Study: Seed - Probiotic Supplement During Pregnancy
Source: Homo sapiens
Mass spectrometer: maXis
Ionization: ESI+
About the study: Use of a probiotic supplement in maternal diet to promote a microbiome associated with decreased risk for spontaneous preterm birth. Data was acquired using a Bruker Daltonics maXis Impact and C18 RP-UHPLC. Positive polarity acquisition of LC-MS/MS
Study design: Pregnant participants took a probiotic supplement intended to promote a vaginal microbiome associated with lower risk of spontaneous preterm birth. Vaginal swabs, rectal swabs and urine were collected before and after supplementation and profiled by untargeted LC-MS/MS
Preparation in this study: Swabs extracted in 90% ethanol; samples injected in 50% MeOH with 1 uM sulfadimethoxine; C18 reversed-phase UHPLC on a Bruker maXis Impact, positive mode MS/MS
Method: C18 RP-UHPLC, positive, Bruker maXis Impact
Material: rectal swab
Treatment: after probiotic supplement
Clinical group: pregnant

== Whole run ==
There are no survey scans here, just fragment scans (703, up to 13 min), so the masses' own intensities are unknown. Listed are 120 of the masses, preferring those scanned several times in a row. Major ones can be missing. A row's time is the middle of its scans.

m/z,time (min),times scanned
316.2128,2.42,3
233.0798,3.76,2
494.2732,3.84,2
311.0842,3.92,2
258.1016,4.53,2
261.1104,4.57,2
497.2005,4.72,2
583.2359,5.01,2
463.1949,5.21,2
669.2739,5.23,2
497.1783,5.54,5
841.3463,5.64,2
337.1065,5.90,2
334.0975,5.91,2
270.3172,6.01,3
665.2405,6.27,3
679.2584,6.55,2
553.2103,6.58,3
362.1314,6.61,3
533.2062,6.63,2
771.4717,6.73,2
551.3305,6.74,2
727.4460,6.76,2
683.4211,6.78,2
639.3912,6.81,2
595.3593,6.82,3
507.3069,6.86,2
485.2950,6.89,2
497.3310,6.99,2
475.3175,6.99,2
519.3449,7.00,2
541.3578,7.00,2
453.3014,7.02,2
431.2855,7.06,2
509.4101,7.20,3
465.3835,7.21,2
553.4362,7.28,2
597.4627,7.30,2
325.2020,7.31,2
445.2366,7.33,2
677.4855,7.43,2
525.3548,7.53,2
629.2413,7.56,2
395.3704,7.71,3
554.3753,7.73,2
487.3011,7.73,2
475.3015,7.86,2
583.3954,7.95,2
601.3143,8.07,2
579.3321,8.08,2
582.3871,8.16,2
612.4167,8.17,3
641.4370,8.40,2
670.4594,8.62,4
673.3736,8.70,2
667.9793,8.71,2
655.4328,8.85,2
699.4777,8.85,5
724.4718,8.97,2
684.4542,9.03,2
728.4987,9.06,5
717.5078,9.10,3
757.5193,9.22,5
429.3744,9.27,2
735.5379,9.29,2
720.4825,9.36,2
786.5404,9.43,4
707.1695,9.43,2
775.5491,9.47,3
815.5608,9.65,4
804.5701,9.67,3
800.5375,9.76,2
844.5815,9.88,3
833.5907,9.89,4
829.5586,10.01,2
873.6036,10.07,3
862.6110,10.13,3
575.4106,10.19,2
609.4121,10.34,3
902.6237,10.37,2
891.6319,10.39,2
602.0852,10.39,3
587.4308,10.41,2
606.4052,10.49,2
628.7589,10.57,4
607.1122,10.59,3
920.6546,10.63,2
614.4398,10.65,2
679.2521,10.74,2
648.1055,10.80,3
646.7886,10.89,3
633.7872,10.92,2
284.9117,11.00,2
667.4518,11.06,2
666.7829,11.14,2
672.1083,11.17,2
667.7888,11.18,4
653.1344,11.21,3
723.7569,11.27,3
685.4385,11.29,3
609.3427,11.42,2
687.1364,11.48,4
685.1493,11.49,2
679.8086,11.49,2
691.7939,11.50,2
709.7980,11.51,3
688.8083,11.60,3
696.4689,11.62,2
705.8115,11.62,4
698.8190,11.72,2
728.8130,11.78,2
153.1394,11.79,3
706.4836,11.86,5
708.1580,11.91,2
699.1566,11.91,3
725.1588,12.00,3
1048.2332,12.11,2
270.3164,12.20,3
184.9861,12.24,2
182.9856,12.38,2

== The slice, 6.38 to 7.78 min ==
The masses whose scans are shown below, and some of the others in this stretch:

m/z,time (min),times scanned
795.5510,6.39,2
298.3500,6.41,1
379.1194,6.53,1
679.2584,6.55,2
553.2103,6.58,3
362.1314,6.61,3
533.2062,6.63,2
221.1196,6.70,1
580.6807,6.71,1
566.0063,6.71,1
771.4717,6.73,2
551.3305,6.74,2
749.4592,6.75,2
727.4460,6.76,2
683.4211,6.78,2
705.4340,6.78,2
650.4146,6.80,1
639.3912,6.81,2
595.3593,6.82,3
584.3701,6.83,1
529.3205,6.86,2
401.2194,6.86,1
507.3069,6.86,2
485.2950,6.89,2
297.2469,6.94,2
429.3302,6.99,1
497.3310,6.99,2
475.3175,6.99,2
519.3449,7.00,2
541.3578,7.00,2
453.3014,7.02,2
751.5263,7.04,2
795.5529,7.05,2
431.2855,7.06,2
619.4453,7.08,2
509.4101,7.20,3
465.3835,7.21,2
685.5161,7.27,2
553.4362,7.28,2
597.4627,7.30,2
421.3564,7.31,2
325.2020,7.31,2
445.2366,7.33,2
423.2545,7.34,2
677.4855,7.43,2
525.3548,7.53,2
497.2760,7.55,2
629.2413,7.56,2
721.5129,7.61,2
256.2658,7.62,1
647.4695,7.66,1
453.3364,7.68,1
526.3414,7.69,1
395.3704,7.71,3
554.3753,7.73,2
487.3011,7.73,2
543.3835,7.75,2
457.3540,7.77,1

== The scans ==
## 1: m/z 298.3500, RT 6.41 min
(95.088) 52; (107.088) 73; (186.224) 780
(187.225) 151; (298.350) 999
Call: The ion is C20H44N+. (p = 0.99).
Fragment ions: 186.224: C12H28N+; 298.350: C20H44N+ precursor

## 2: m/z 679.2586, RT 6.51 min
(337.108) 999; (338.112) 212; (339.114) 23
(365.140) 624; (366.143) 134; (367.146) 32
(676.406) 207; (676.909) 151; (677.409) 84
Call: Ranked ion formulas (unconfirmed): C33H43O15+, score 0.21.

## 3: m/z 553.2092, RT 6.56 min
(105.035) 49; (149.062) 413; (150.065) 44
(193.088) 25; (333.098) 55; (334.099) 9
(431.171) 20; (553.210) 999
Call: Likely formula C28H34O10 ([M+Na]+, ion C28H34NaO10+). (p = 0.76).
Fragment ions: 105.035: C7H5O+; 149.062: C9H9O2+; 193.088: C11H13O3+; 553.210: C28H34NaO10+ precursor

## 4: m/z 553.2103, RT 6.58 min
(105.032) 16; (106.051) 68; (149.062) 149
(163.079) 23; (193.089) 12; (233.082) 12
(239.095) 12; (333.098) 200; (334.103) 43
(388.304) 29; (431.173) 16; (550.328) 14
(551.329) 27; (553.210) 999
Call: Likely formula C28H34O10 ([M+Na]+, ion C28H34NaO10+). (p = 0.72).
Fragment ions: 149.062: C9H9O2+; 553.210: C28H34NaO10+ precursor

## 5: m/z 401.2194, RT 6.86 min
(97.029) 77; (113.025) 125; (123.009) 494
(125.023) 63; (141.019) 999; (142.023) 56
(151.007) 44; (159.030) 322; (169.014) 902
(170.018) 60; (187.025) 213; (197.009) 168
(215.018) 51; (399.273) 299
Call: Likely formula C20H32O8 ([M+H]+, ion C20H33O8+). (p = 0.90).
Fragment ions: 97.029: C5H5O2+; 113.025: C5H5O3+; 125.023: C6H5O3+; 141.019: C6H5O4+; 159.030: C6H7O5+; 169.014: C7H5O5+; 187.025: C7H7O6+; 197.009: C8H5O6+; 215.018: C8H7O7+

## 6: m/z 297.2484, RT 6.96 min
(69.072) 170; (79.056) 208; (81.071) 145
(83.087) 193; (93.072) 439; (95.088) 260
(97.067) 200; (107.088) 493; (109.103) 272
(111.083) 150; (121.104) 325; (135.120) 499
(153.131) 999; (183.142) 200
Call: Small ions: 83.087 C6H11+, 81.071 C6H9+.

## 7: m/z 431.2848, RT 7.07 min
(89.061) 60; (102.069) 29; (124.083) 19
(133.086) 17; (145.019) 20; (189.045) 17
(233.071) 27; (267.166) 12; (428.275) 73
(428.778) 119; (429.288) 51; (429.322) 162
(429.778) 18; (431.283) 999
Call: Small ions: 89.061 C4H9O2+.

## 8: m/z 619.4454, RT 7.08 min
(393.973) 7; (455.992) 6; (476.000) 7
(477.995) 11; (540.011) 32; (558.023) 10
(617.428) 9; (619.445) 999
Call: Ion formula probably C31H64NaO10+. This ion alone may not settle the call.

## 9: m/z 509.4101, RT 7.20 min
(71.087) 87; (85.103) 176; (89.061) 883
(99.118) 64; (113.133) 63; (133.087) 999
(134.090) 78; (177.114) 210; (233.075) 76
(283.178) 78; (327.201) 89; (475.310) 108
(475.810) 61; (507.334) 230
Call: Ion formula probably C27H57O8+. (p = 0.52).
Fragment ions: 71.087: C5H11+; 85.103: C6H13+; 99.118: C7H15+; 113.133: C8H17+; 283.178: C12H27O7+; 327.201: C14H31O8+
Structure candidates for C27H56O8 [M+H]+, most likely first: 21% CCCCCCCCCCCCCOCCOCCOCCOCCOCCOCCOCCO; 4% CC(C)CCCCCCCCCCOCCOCCOCCOCCOCCOCCOCCO; 75% other

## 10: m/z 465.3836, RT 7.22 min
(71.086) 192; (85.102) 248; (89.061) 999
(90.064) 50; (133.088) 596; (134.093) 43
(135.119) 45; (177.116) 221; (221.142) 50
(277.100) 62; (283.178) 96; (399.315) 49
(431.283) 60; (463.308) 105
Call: [M+H]+ of C25H52O7; a weak lead is CCCCCCCCCCCCCOCCOCCOCCOCCOCCOCCO or something close to it. (p = 0.50). Class: Organooxygen compounds.
Fragment ions: 71.086: C5H11+; 85.102: C6H13+; 283.178: C12H27O7+; 399.315: C23H43O5+
Structure candidates for C25H52O7 [M+H]+, most likely first: 42% CCCCCCCCCCCCCOCCOCCOCCOCCOCCOCCO; 5% CC(C)CCCCCCCCCCOCCOCCOCCOCCOCCOCCO; 53% other

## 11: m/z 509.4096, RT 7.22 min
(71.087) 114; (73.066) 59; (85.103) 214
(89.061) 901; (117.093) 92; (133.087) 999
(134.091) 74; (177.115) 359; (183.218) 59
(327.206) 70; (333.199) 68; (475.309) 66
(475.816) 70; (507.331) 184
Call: Likely formula C27H56O8 ([M+H]+, ion C27H57O8+). A better scan would help confirm this. (p = 0.90).
Fragment ions: 71.087: C5H11+; 73.066: C4H9O+; 85.103: C6H13+; 117.093: C6H13O2+
Structure candidates for C27H56O8 [M+H]+, most likely first: 14% CCCCCCCCCCCCCOCCOCCOCCOCCOCCOCCOCCO; 6% CCCCCCCCCCCC(C)OCCOCCOCCOCCOCCOCCOCCO (in silico); 3% CC(C)CCCCCCCCCCOCCOCCOCCOCCOCCOCCOCCO; 77% other

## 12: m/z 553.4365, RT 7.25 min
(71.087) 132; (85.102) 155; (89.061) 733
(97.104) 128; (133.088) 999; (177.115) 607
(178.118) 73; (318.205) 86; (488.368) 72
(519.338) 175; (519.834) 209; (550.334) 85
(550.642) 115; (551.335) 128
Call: Likely formula C29H60O9 ([M+H]+, ion C29H61O9+). A better scan would help confirm this. (p = 0.90).
Fragment ions: 71.087: C5H11+; 85.102: C6H13+; 89.061: C4H9O2+; 133.088: C6H13O3+
Structure candidates for C29H60O9 [M+H]+, most likely first: 32% CCCCCCCCCCCCCOCCOCCOCCOCCOCCOCCOCCOCCO; 4% CC(C)CCCCCCCCCCOCCOCCOCCOCCOCCOCCOCCOCCO; 64% other

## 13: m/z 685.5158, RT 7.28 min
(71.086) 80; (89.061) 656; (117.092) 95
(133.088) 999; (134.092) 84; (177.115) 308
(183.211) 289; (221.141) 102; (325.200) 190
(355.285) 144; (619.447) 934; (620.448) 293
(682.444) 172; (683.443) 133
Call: Ion formula probably C35H73O12+. (p = 0.54).
Fragment ions: 71.086: C5H11+; 89.061: C4H9O2+; 117.092: C6H13O2+; 133.088: C6H13O3+; 183.211: C13H27+; 221.141: C10H21O5+; 325.200: C18H29O5+; 355.285: C21H39O4+; 619.447: C33H63O10+
Structure candidates for C35H72O12 [M+H]+, most likely first: 38% CCCCCCCCCCCCCOCCOCCOCCOCCOCCOCCOCCOCCOCCOCCOCCO; 3% CC(C)CCCCCCCCCCOCCOCCOCCOCCOCCOCCOCCOCCOCCOCCOCCO; 59% other

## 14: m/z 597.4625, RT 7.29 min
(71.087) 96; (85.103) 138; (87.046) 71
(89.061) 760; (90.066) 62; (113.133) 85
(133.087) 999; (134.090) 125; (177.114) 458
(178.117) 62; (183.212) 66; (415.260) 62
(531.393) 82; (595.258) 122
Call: Likely formula C31H64O10 ([M+H]+, ion C31H65O10+). A better scan would help confirm this. (p = 0.85).
Fragment ions: 71.087: C5H11+; 85.103: C6H13+; 89.061: C4H9O2+; 113.133: C8H17+; 133.087: C6H13O3+; 177.114: C8H17O4+; 183.212: C13H27+; 531.393: C29H55O8+
Structure candidates for C31H64O10 [M+H]+, most likely first: 23% CCCCCCCCCCCCCOCCOCCOCCOCCOCCOCCOCCOCCOCCO; 3% CC(C)CCCCCCCCCCOCCOCCOCCOCCOCCOCCOCCOCCOCCO; 74% other

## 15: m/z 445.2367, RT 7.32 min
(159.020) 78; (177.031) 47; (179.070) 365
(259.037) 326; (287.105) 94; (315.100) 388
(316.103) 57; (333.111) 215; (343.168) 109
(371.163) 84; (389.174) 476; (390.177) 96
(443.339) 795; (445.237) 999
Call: Likely formula C20H39O7P ([M+Na]+, ion C20H39NaO7P+). A better scan would help confirm this. (p = 0.81).
Fragment ions: 259.037: C8H13NaO6P+; 287.105: C11H21NaO5P+; 315.100: C12H21NaO6P+; 333.111: C12H23NaO7P+; 371.163: C16H29NaO6P+ loss of C4H10O; 389.174: C16H31NaO7P+ loss of C4H8; 445.237: C20H39NaO7P+ precursor
Structure candidates for C20H39O7P [M+Na]+, most likely first: 43% dibutyl 2-dibutoxyphosphorylbutanedioate, CCCCOC(=O)CC(C(=O)OCCCC)P(=O)(OCCCC)OCCCC; 5% CC(C)COC(=O)CC(C(=O)OCC(C)C)P(=O)(OCC(C)C)OCC(C)C (in silico); 52% other

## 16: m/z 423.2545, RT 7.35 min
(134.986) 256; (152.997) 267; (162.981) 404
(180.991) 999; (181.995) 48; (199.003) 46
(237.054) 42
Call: Elutes with scan 15, and together they fit one molecule, C20H39O7P, as [M+Na]+ there and [M+H]+ here. [M+H]+ of C20H39O7P; best candidate, uncertain: dibutyl 2-dibutoxyphosphorylbutanedioate, CCCCOC(=O)CC(C(=O)OCCCC)P(=O)(OCCCC)OCCCC. (p = 0.64). Class: Organic phosphonic acids and derivatives.
Fragment ions: 134.986: C3H4O4P+; 152.997: C3H6O5P+; 162.981: C4H4O5P+; 180.991: C4H6O6P+; 237.054: C8H14O6P+
Structure candidates for C20H39O7P [M+H]+, most likely first: 64% dibutyl 2-dibutoxyphosphorylbutanedioate, CCCCOC(=O)CC(C(=O)OCCCC)P(=O)(OCCCC)OCCCC; 36% other

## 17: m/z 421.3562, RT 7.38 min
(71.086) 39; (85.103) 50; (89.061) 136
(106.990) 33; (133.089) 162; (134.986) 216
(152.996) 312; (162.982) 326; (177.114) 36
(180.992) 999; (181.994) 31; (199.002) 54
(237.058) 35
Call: Ion formula probably C23H49O6+. Much of the strong signal is not assigned to this ion.

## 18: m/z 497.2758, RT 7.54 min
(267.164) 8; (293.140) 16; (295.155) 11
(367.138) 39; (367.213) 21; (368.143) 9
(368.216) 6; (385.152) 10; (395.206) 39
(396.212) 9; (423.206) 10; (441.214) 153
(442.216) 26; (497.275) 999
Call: Likely formula C28H43O4P ([M+Na]+, ion C28H43NaO4P+). This ion alone may not settle the call. (p = 0.82).
Fragment ions: 385.152: C20H27NaO4P+; 423.206: C24H33NaO3P+ loss of C4H10O; 441.214: C24H35NaO4P+ loss of C4H8; 497.275: C28H43NaO4P+ precursor

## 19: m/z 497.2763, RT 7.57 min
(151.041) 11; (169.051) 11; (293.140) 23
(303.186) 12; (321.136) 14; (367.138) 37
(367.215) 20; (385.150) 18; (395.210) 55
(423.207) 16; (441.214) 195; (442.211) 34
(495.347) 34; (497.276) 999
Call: Likely formula C28H43O4P ([M+Na]+, ion C28H43NaO4P+). This ion alone may not settle the call. (p = 0.83).
Fragment ions: 423.207: C24H33NaO3P+ loss of C4H10O; 441.214: C24H35NaO4P+ loss of C4H8; 497.276: C28H43NaO4P+ precursor

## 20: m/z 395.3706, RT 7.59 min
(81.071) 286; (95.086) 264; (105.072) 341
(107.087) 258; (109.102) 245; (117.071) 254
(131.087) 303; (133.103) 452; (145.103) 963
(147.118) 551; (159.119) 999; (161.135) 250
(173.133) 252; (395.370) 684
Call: Likely formula C29H50O2 ([M+H-2H2O]+, ion C29H47+). (p = 0.90).
Fragment ions: 81.071: C6H9+; 95.086: C7H11+; 105.072: C8H9+; 107.087: C8H11+; 109.102: C8H13+; 117.071: C9H9+; 131.087: C10H11+; 133.103: C10H13+; 145.103: C11H13+; 147.118: C11H15+; 159.119: C12H15+; 173.133: C13H17+; 395.370: C29H47+ precursor

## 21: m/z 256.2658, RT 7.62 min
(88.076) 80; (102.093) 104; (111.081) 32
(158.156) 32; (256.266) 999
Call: Likely formula C16H33NO ([M+H]+, ion C16H34NO+). (p = 0.85).
Fragment ions: 88.076: C4H10NO+; 102.093: C5H12NO+; 111.081: C7H11O+; 256.266: C16H34NO+ precursor

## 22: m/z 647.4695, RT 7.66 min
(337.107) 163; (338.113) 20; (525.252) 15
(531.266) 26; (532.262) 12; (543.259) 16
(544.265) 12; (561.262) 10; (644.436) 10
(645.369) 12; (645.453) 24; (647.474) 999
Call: Ranked ion formulas (unconfirmed): C42H63O5+, score 0.12.

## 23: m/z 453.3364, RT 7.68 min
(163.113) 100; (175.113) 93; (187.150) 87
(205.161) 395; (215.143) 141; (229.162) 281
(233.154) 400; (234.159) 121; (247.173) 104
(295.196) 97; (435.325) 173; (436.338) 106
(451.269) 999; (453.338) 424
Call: The ion is C30H45O3+. (p = 0.94).
Fragment ions: 163.113: C11H15O+; 175.113: C12H15O+; 187.150: C14H19+; 205.161: C14H21O+; 215.143: C15H19O+; 229.162: C16H21O+; 233.154: C15H21O2+; 435.325: C30H43O2+ loss of H2O; 453.338: C30H45O3+ precursor

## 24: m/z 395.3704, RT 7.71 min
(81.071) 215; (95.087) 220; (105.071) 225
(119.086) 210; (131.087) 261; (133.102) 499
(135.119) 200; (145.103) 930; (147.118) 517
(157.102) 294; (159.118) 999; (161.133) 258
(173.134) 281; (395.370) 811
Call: Likely formula C29H50O2 ([M+H-2H2O]+, ion C29H47+). (p = 0.90).
Fragment ions: 81.071: C6H9+; 95.087: C7H11+; 105.071: C8H9+; 119.086: C9H11+; 131.087: C10H11+; 133.102: C10H13+; 135.119: C10H15+; 145.103: C11H13+; 147.118: C11H15+; 157.102: C12H13+; 159.118: C12H15+; 161.133: C12H17+; 173.134: C13H17+; 395.370: C29H47+ precursor

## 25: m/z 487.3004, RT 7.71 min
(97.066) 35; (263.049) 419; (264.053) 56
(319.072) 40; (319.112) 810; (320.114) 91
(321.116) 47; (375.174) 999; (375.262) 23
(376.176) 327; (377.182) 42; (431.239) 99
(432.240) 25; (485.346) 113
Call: [M+H]+ of C29H43O4P; best candidate, uncertain: CC(C)(C)c1cc2c(c(C(C)(C)C)c1)OP(=O)(O)Oc1c(cc(C(C)(C)C)cc1C(C)(C)C)C2. (p = 0.58). Class: Organic phosphoric acids and derivatives.
Fragment ions: 319.112: C17H20O4P+; 375.174: C21H28O4P+; 431.239: C25H36O4P+ loss of C4H8
Structure candidates for C29H43O4P [M+H]+, most likely first: 58% CC(C)(C)c1cc2c(c(C(C)(C)C)c1)OP(=O)(O)Oc1c(cc(C(C)(C)C)cc1C(C)(C)C)C2; 42% other

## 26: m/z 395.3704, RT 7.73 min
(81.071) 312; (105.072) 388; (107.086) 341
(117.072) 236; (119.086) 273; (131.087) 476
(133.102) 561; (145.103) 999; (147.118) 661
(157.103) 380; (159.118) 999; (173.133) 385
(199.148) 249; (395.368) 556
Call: Ion formula probably C29H47+. (p = 0.88).
Fragment ions: 81.071: C6H9+; 105.072: C8H9+; 107.086: C8H11+; 117.072: C9H9+; 119.086: C9H11+; 131.087: C10H11+; 133.102: C10H13+; 145.103: C11H13+; 147.118: C11H15+; 157.103: C12H13+; 159.118: C12H15+; 173.133: C13H17+; 199.148: C15H19+; 395.368: C29H47+ precursor
Structure candidates, most likely first: 19% Ikshusterol, CCC(CCC(C)C1CCC2C3C(O)C=C4CC(O)CCC4(C)C3CCC12C)C(C)C as [M+H-2H2O]+; 4% Stigmast-4-ene-3,6-diol, CCC(CCC(C)C1CCC2C3CC(O)C4=CC(O)CCC4(C)C3CCC12C)C(C)C as [M+H-2H2O]+; 4% CCC(CCC(C)C1CCC2C3C=CC4=CC=CCC4(C)C3CCC12C)C(C)C as [M+H]+; 73% other

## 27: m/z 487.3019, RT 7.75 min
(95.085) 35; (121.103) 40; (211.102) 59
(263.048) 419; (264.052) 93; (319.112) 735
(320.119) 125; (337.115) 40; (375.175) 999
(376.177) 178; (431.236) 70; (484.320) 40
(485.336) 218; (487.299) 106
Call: [M+H]+ of C29H43O4P; best candidate, uncertain: CC(C)(C)c1cc2c(c(C(C)(C)C)c1)OP(=O)(O)Oc1c(cc(C(C)(C)C)cc1C(C)(C)C)C2. (p = 0.57).
Fragment ions: 121.103: C9H13+; 319.112: C17H20O4P+; 375.175: C21H28O4P+; 431.236: C25H36O4P+ loss of C4H8; 487.299: C29H44O4P+ precursor
Structure candidates for C29H43O4P [M+H]+, most likely first: 57% CC(C)(C)c1cc2c(c(C(C)(C)C)c1)OP(=O)(O)Oc1c(cc(C(C)(C)C)cc1C(C)(C)C)C2; 43% other

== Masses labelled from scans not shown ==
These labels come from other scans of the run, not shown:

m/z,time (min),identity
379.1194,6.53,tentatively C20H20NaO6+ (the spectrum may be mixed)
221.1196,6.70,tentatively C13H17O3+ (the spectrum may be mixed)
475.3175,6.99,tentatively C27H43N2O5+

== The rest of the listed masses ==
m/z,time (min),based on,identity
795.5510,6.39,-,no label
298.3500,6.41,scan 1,C20H44N+
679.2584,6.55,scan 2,no label
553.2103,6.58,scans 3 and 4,probably C28H34O10 [M+Na]+
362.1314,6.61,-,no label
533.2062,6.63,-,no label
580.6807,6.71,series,"probably a PEG-type polymer or detergent, in a series with steps of C2H4O"
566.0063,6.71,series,"probably a PEG-type polymer or detergent, in a series with steps of C2H4O"
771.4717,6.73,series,"probably a PEG-type polymer or detergent, in a series with steps of C2H4O"
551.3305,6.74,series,"probably a PEG-type polymer or detergent, in a series with steps of C2H4O"
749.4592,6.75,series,"probably a PEG-type polymer or detergent, in a series with steps of C2H4O"
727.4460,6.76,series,"probably a PEG-type polymer or detergent, in a series with steps of C2H4O"
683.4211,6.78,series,"probably a PEG-type polymer or detergent, in a series with steps of C2H4O"
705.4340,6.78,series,"probably a PEG-type polymer or detergent, in a series with steps of C2H4O"
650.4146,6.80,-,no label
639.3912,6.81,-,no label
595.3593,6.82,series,"probably a PEG-type polymer or detergent, in a series with steps of C2H4O"
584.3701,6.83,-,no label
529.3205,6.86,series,"probably a PEG-type polymer or detergent, in a series with steps of C2H4O"
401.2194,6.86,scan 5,probably C20H32O8 [M+H]+
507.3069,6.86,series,"probably a PEG-type polymer or detergent, in a series with steps of C2H4O"
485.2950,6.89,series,"probably a PEG-type polymer or detergent, in a series with steps of C2H4O"
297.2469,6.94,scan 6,no label
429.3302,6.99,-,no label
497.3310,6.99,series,"probably a PEG-type polymer or detergent, in a series with steps of C2H4O"
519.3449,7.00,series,"probably a PEG-type polymer or detergent, in a series with steps of C2H4O"
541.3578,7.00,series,"probably a PEG-type polymer or detergent, in a series with steps of C2H4O"
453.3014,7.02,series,"probably a PEG-type polymer or detergent, in a series with steps of C2H4O"
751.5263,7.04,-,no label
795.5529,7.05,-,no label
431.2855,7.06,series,"probably a PEG-type polymer or detergent, in a series with steps of C2H4O"
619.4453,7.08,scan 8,tentatively C31H64NaO10+
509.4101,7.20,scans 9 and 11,"probably C27H56O8 [M+H]+, in a PEG-type series, so probably a contaminant"
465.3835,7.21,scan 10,"tentatively CCCCCCCCCCCCCOCCOCCOCCOCCOCCOCCO or an isomer, C25H52O7 [M+H]+, usually a lab contaminant"
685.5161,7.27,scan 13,"tentatively C35H73O12+, in a PEG-type series, so probably a contaminant"
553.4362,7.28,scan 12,"probably C29H60O9 [M+H]+, in a PEG-type series, so probably a contaminant"
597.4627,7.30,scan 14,"probably C31H64O10 [M+H]+, in a PEG-type series, so probably a contaminant"
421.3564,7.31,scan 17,"tentatively C23H49O6+ (the spectrum may be mixed), in a PEG-type series, so probably a contaminant"
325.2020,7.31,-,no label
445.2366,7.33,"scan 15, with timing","probably [M+Na]+ of the molecule that gives 423.2545 (tentatively dibutyl 2-dibutoxyphosphorylbutanedioate), usually a lab contaminant"
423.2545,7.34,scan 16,"tentatively dibutyl 2-dibutoxyphosphorylbutanedioate, C20H39O7P [M+H]+, usually a lab contaminant"
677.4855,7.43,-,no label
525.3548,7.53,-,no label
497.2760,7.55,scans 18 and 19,probably C28H43O4P [M+Na]+
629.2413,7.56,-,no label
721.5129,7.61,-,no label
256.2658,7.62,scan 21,probably C16H33NO [M+H]+
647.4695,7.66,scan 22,no label
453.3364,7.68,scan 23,C30H45O3+
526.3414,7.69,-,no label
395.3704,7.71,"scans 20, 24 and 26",probably C29H50O2 [M+H-2H2O]+
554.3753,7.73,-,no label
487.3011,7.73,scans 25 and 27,"tentatively CC(C)(C)c1cc2c(c(C(C)(C)C)c1)OP(=O)(O)Oc1c(cc(C(C)(C)C)cc1C(C)(C)C)C2, C29H43O4P [M+H]+, usually a lab contaminant"
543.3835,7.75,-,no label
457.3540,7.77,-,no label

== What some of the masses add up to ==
- At 7.34 min, 2 masses probably come from one molecule, tentatively dibutyl 2-dibutoxyphosphorylbutanedioate (C20H39O7P), usually a lab contaminant: 423.2545 [M+H]+ and 445.2366 [M+Na]+.